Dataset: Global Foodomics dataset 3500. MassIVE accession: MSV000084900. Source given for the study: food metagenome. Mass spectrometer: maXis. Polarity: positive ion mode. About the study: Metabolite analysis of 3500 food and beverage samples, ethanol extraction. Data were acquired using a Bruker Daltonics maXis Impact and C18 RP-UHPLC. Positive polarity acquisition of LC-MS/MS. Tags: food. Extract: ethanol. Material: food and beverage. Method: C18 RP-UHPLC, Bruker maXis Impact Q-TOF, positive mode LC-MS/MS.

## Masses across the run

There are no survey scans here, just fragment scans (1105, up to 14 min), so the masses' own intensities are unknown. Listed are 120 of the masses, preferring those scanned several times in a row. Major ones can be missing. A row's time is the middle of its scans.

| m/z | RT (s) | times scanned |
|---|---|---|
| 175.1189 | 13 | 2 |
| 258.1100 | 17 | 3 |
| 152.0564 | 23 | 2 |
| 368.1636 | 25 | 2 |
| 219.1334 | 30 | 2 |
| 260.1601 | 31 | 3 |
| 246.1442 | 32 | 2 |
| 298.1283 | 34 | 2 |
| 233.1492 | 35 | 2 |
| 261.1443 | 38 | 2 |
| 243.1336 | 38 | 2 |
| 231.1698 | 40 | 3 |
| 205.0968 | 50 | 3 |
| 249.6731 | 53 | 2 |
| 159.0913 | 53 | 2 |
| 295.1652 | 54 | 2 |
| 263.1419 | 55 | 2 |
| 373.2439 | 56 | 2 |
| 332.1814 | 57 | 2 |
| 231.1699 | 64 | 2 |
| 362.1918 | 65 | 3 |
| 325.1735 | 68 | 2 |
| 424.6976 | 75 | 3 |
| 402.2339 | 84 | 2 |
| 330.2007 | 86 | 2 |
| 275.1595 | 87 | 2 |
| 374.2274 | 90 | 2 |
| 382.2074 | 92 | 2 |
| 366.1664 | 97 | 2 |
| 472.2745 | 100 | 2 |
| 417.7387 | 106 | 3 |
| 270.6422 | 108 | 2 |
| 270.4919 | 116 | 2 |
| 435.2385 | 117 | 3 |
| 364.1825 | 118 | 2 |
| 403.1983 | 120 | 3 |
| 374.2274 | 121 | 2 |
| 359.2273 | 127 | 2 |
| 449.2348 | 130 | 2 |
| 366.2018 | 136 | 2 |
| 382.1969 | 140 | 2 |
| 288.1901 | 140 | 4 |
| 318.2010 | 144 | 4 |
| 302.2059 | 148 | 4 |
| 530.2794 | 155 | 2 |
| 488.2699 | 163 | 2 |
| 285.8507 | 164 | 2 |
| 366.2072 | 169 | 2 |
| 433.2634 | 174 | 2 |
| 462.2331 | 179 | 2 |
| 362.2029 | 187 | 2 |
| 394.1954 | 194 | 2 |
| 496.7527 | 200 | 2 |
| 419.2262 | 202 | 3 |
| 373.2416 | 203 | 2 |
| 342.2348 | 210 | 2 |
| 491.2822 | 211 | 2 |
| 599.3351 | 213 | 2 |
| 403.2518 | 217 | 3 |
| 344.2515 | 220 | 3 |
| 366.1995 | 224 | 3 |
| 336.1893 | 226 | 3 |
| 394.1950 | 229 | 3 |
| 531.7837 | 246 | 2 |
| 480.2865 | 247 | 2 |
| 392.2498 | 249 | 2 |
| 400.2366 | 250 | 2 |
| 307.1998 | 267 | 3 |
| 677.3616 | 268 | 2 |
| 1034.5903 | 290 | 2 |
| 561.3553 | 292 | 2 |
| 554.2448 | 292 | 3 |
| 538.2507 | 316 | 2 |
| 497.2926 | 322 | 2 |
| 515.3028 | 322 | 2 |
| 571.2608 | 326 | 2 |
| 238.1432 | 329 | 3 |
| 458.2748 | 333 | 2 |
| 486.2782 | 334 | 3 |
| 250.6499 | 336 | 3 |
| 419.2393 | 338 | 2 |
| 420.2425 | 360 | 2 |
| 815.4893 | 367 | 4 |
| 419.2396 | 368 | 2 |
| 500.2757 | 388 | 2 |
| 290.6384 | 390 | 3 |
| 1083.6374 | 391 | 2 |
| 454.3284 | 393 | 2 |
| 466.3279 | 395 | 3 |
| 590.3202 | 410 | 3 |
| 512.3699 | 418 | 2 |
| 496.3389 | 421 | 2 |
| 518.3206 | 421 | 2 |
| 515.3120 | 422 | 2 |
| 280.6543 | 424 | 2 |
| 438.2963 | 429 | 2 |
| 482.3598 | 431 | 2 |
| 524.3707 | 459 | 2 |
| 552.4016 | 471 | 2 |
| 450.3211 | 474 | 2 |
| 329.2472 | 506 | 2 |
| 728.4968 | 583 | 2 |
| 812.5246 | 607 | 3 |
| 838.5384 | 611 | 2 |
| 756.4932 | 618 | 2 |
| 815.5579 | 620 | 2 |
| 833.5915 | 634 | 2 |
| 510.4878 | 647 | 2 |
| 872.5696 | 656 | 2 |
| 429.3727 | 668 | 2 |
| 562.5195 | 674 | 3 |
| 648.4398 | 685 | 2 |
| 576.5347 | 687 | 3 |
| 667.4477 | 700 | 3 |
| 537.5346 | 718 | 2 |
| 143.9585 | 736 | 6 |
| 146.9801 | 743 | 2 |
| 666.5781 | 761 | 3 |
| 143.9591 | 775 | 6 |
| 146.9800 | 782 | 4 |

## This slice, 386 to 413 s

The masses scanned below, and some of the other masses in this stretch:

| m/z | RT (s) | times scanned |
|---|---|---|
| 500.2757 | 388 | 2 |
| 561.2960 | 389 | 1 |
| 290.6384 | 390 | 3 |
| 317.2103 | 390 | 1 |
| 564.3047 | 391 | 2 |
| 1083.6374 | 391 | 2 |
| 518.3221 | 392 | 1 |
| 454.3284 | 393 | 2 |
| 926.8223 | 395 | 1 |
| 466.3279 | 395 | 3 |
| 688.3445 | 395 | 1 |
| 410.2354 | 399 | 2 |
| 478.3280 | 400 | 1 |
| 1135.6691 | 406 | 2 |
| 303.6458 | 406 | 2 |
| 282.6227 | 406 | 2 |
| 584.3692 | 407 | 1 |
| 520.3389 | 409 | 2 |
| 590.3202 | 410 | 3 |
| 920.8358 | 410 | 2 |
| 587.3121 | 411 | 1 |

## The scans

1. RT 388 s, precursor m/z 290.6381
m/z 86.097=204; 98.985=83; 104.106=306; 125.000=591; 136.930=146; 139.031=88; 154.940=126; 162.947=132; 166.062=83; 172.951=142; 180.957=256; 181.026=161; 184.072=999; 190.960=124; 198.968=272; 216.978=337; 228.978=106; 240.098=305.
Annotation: No annotation.

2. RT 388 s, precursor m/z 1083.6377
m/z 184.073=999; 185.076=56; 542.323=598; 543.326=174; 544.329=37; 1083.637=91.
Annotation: Ion formula probably C56H97N2O14P2+. (p = 0.86)

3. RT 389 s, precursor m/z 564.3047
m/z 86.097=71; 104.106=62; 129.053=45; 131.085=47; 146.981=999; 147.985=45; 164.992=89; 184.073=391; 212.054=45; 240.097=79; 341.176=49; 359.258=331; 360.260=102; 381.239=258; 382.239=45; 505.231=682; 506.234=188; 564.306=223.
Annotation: Neutral losses: C3H9N to 505.231. Fragment formulas: 505.231 C25H39NaO7P+, 359.258 C23H35O3+, 164.992 C2H7NaO5P+, 146.981 C2H5NaO4P+. Likely the lipid LPC 20:5 (C28H48NO7P, [M+Na]+). (p = 0.83)

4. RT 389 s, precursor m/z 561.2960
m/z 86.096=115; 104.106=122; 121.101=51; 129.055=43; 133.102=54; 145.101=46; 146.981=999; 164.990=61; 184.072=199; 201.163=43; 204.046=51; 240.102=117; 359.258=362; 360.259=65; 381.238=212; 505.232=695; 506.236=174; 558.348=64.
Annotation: Neutral losses: C4H8 to 505.232. Small ions: 121.101 C9H13+, 104.106 C5H14NO+, 86.096 C5H12N+.

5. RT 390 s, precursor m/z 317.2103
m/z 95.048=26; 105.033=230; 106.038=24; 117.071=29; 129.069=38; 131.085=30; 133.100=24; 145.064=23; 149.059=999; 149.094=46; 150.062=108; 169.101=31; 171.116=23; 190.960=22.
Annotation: Likely formula C20H28O3 ([M+H]+, ion C20H29O3+). This scan alone may not settle the call. (p = 0.71)

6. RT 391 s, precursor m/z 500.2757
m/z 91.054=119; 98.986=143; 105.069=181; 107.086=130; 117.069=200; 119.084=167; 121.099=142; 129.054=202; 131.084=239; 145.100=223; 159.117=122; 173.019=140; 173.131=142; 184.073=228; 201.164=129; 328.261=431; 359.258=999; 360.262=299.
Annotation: Peaks explained: 359.258 C23H35O3+, 328.261 C22H34NO+, 184.073 C5H15NO4P+, 145.100 C11H13+, 129.054 C6H9O3+, 117.069 C9H9+. The ion is C25H43NO7P+. (p = 1.00) Likely class: Glycerophospholipids.

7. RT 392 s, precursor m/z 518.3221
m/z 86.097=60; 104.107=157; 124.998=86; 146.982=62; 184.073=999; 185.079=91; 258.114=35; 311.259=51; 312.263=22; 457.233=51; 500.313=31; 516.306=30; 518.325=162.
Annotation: Peaks explained: 184.073 C5H15NO4P+, 104.107 C5H14NO+. Likely formula C26H48NO7P ([M+H]+, ion C26H49NO7P+). (p = 0.87) Likely class: Glycerophospholipids.

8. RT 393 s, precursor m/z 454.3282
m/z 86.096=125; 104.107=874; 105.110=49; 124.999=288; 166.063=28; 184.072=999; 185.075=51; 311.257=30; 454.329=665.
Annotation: Fragment formulas: 184.072 C5H15NO4P+, 124.999 C2H6O4P+, 104.107 C5H14NO+. Likely the lipid LPC O-14:0 (C22H48NO6P, [M+H]+). (p = 0.80)

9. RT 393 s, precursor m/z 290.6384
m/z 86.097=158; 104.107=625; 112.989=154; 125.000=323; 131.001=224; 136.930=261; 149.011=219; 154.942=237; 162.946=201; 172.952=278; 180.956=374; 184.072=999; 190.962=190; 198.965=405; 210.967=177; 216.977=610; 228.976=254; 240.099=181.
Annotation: Small ions: 86.097 C5H12N+.

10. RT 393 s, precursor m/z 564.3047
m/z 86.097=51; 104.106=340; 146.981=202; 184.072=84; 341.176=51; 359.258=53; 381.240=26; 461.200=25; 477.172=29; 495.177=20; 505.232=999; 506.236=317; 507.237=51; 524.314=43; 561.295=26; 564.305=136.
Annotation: Neutral losses: C3H9N to 505.232. Assigned ions: 505.232 C25H39NaO7P+, 359.258 C23H35O3+, 146.981 C2H5NaO4P+, 104.106 C5H14NO+. Likely the lipid LPC 20:5 (C28H48NO7P, [M+Na]+). (p = 0.73)

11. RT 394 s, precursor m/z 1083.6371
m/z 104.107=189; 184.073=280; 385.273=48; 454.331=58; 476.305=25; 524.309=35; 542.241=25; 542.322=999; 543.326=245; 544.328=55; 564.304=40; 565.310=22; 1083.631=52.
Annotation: Elutes with scan 3, and together they fit one molecule, C28H48NO7P, as [M+Na]+ there and [2M+H]+ here. That would make the ion C56H97N2O14P2+.

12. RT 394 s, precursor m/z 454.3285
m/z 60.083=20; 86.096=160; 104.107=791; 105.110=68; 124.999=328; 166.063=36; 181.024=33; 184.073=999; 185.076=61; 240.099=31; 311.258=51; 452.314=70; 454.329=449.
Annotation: Assigned ions: 184.073 C5H15NO4P+, 104.107 C5H14NO+. Likely the lipid LPC O-14:0 (C22H48NO6P, [M+H]+). (p = 0.80)

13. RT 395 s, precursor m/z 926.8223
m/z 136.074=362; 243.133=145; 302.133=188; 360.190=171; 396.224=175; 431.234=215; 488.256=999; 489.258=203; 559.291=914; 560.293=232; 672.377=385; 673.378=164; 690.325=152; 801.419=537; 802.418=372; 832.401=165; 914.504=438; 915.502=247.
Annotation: Not annotated.

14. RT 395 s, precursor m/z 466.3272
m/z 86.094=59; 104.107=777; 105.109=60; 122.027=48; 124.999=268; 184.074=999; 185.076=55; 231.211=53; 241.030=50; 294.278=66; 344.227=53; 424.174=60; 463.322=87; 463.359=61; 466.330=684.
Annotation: Peaks explained: 294.278 C19H36NO+, 184.074 C5H15NO4P+, 124.999 C2H6O4P+, 104.107 C5H14NO+. A weak lead: LPC O-15:1, C23H48NO6P, [M+H]+. (p = 0.82)

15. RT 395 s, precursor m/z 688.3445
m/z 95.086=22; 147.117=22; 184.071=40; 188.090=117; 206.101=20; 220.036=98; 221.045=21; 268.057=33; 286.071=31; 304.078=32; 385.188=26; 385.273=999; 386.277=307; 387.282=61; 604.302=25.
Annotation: Assigned ions: 385.273 C25H37O3+, 220.036 C7H11NO5P+. Ion formula probably C33H55NO12P+. (p = 0.66)

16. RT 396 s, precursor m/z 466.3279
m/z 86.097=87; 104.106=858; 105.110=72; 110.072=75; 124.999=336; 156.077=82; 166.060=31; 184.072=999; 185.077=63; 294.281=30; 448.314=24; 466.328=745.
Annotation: Assigned product ions: 184.072 C5H15NO4P+, 124.999 C2H6O4P+, 104.106 C5H14NO+. Likely formula C23H48NO6P ([M+H]+, ion C23H49NO6P+). (p = 0.95)

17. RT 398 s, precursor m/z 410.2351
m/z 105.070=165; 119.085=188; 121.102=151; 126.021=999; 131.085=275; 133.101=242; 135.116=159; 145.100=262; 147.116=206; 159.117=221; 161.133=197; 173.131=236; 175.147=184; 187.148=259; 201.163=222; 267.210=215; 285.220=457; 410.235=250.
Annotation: Fragment formulas: 285.220 C20H29O+, 131.085 C10H11+, 126.021 C2H8NO3S+. Lipid FA 20:5 amide of taurine (C22H35NO4S, [M+H]+), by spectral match. Compound class: N-acyl amide.

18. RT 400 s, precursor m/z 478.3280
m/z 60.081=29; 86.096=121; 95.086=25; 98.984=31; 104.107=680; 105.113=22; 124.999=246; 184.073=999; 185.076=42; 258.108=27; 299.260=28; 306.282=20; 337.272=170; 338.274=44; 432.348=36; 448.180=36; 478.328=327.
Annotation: Assigned product ions: 184.073 C5H15NO4P+, 104.107 C5H14NO+. The ion is C24H49NO6P+. (p = 1.00) Likely class: Glycerophospholipids.

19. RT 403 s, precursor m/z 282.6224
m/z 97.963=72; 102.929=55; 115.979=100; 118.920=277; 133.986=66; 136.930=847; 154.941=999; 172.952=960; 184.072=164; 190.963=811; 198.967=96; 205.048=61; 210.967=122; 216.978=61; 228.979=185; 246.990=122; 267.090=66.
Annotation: Likely inorganic or metal-containing ion. (p = 0.80)

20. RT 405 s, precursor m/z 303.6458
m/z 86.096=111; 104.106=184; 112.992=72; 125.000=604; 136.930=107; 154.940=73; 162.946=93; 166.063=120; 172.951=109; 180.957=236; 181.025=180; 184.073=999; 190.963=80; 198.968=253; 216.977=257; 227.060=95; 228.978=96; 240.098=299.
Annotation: Small ions: 86.096 C5H12N+.

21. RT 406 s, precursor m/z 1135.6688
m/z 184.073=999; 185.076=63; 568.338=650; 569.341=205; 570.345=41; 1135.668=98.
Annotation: Ion formula probably C60H101N2O14P2+. (p = 0.62)

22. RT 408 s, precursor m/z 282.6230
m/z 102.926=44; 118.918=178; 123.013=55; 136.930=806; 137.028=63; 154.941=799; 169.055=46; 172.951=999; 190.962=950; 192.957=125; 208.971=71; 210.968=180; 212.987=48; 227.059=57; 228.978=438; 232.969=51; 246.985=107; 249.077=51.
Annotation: Likely inorganic or metal-containing ion. (p = 0.80)

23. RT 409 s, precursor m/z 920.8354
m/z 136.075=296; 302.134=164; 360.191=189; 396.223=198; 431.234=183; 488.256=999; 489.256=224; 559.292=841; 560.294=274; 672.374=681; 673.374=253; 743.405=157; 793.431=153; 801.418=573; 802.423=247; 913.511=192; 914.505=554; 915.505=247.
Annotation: No annotation.

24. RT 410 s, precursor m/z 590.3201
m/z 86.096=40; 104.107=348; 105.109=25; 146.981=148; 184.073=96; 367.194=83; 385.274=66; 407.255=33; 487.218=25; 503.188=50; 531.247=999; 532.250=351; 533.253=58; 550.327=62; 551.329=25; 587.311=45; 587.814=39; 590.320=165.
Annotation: Neutral losses: C3H9N to 531.247. Fragment formulas: 531.247 C27H41NaO7P+, 385.274 C25H37O3+, 146.981 C2H5NaO4P+, 104.107 C5H14NO+. A weak lead: LPC 22:6, C30H50NO7P, [M+Na]+. (p = 0.62)

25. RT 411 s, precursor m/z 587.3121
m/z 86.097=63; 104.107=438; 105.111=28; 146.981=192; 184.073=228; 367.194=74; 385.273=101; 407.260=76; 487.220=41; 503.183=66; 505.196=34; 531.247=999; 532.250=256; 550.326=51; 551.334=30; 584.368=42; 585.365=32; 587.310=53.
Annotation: Neutral losses: C4H8 to 531.247. Small ions: 104.107 C5H14NO+, 86.097 C5H12N+.

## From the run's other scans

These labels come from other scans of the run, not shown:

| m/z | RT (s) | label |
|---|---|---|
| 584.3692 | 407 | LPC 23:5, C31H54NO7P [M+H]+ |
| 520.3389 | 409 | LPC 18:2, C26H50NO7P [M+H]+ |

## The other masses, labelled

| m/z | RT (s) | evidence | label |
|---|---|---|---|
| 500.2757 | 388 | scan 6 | C25H43NO7P+ |
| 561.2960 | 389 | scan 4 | unassigned |
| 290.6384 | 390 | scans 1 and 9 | unassigned |
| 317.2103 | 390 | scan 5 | probably C20H28O3 [M+H]+ |
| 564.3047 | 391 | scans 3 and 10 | likely LPC 20:5, C28H48NO7P [M+Na]+ |
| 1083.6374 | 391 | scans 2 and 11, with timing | probably [2M+H]+ of the molecule that gives 564.3047 (likely LPC 20:5) |
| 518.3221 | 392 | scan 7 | probably C26H48NO7P [M+H]+ |
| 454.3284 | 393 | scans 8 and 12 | likely LPC O-14:0, C22H48NO6P [M+H]+ |
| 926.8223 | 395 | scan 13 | unassigned |
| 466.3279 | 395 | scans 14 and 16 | tentatively LPC O-15:1, C23H48NO6P [M+H]+ |
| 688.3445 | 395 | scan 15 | tentatively C33H55NO12P+ |
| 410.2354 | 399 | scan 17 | putatively FA 20:5 amide of taurine, C22H35NO4S [M+H]+ |
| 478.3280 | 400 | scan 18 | C24H49NO6P+ |
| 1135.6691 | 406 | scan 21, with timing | probably [2M+H]+ of the molecule that gives 590.3202 (tentatively LPC 22:6) |
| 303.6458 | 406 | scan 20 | unassigned |
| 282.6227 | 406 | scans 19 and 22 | probably an inorganic or metal-containing ion |
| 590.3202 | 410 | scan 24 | tentatively LPC 22:6, C30H50NO7P [M+Na]+ |
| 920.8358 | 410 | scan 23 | unassigned |
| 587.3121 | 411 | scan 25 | unassigned |

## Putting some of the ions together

- At 391 s, 2 masses probably come from one molecule, likely LPC 20:5 (C28H48NO7P): 564.3047 [M+Na]+ and 1083.6374 [2M+H]+.
- At 410 s, 2 masses probably come from one molecule, tentatively LPC 22:6 (C30H50NO7P): 590.3202 [M+Na]+ and 1135.6691 [2M+H]+.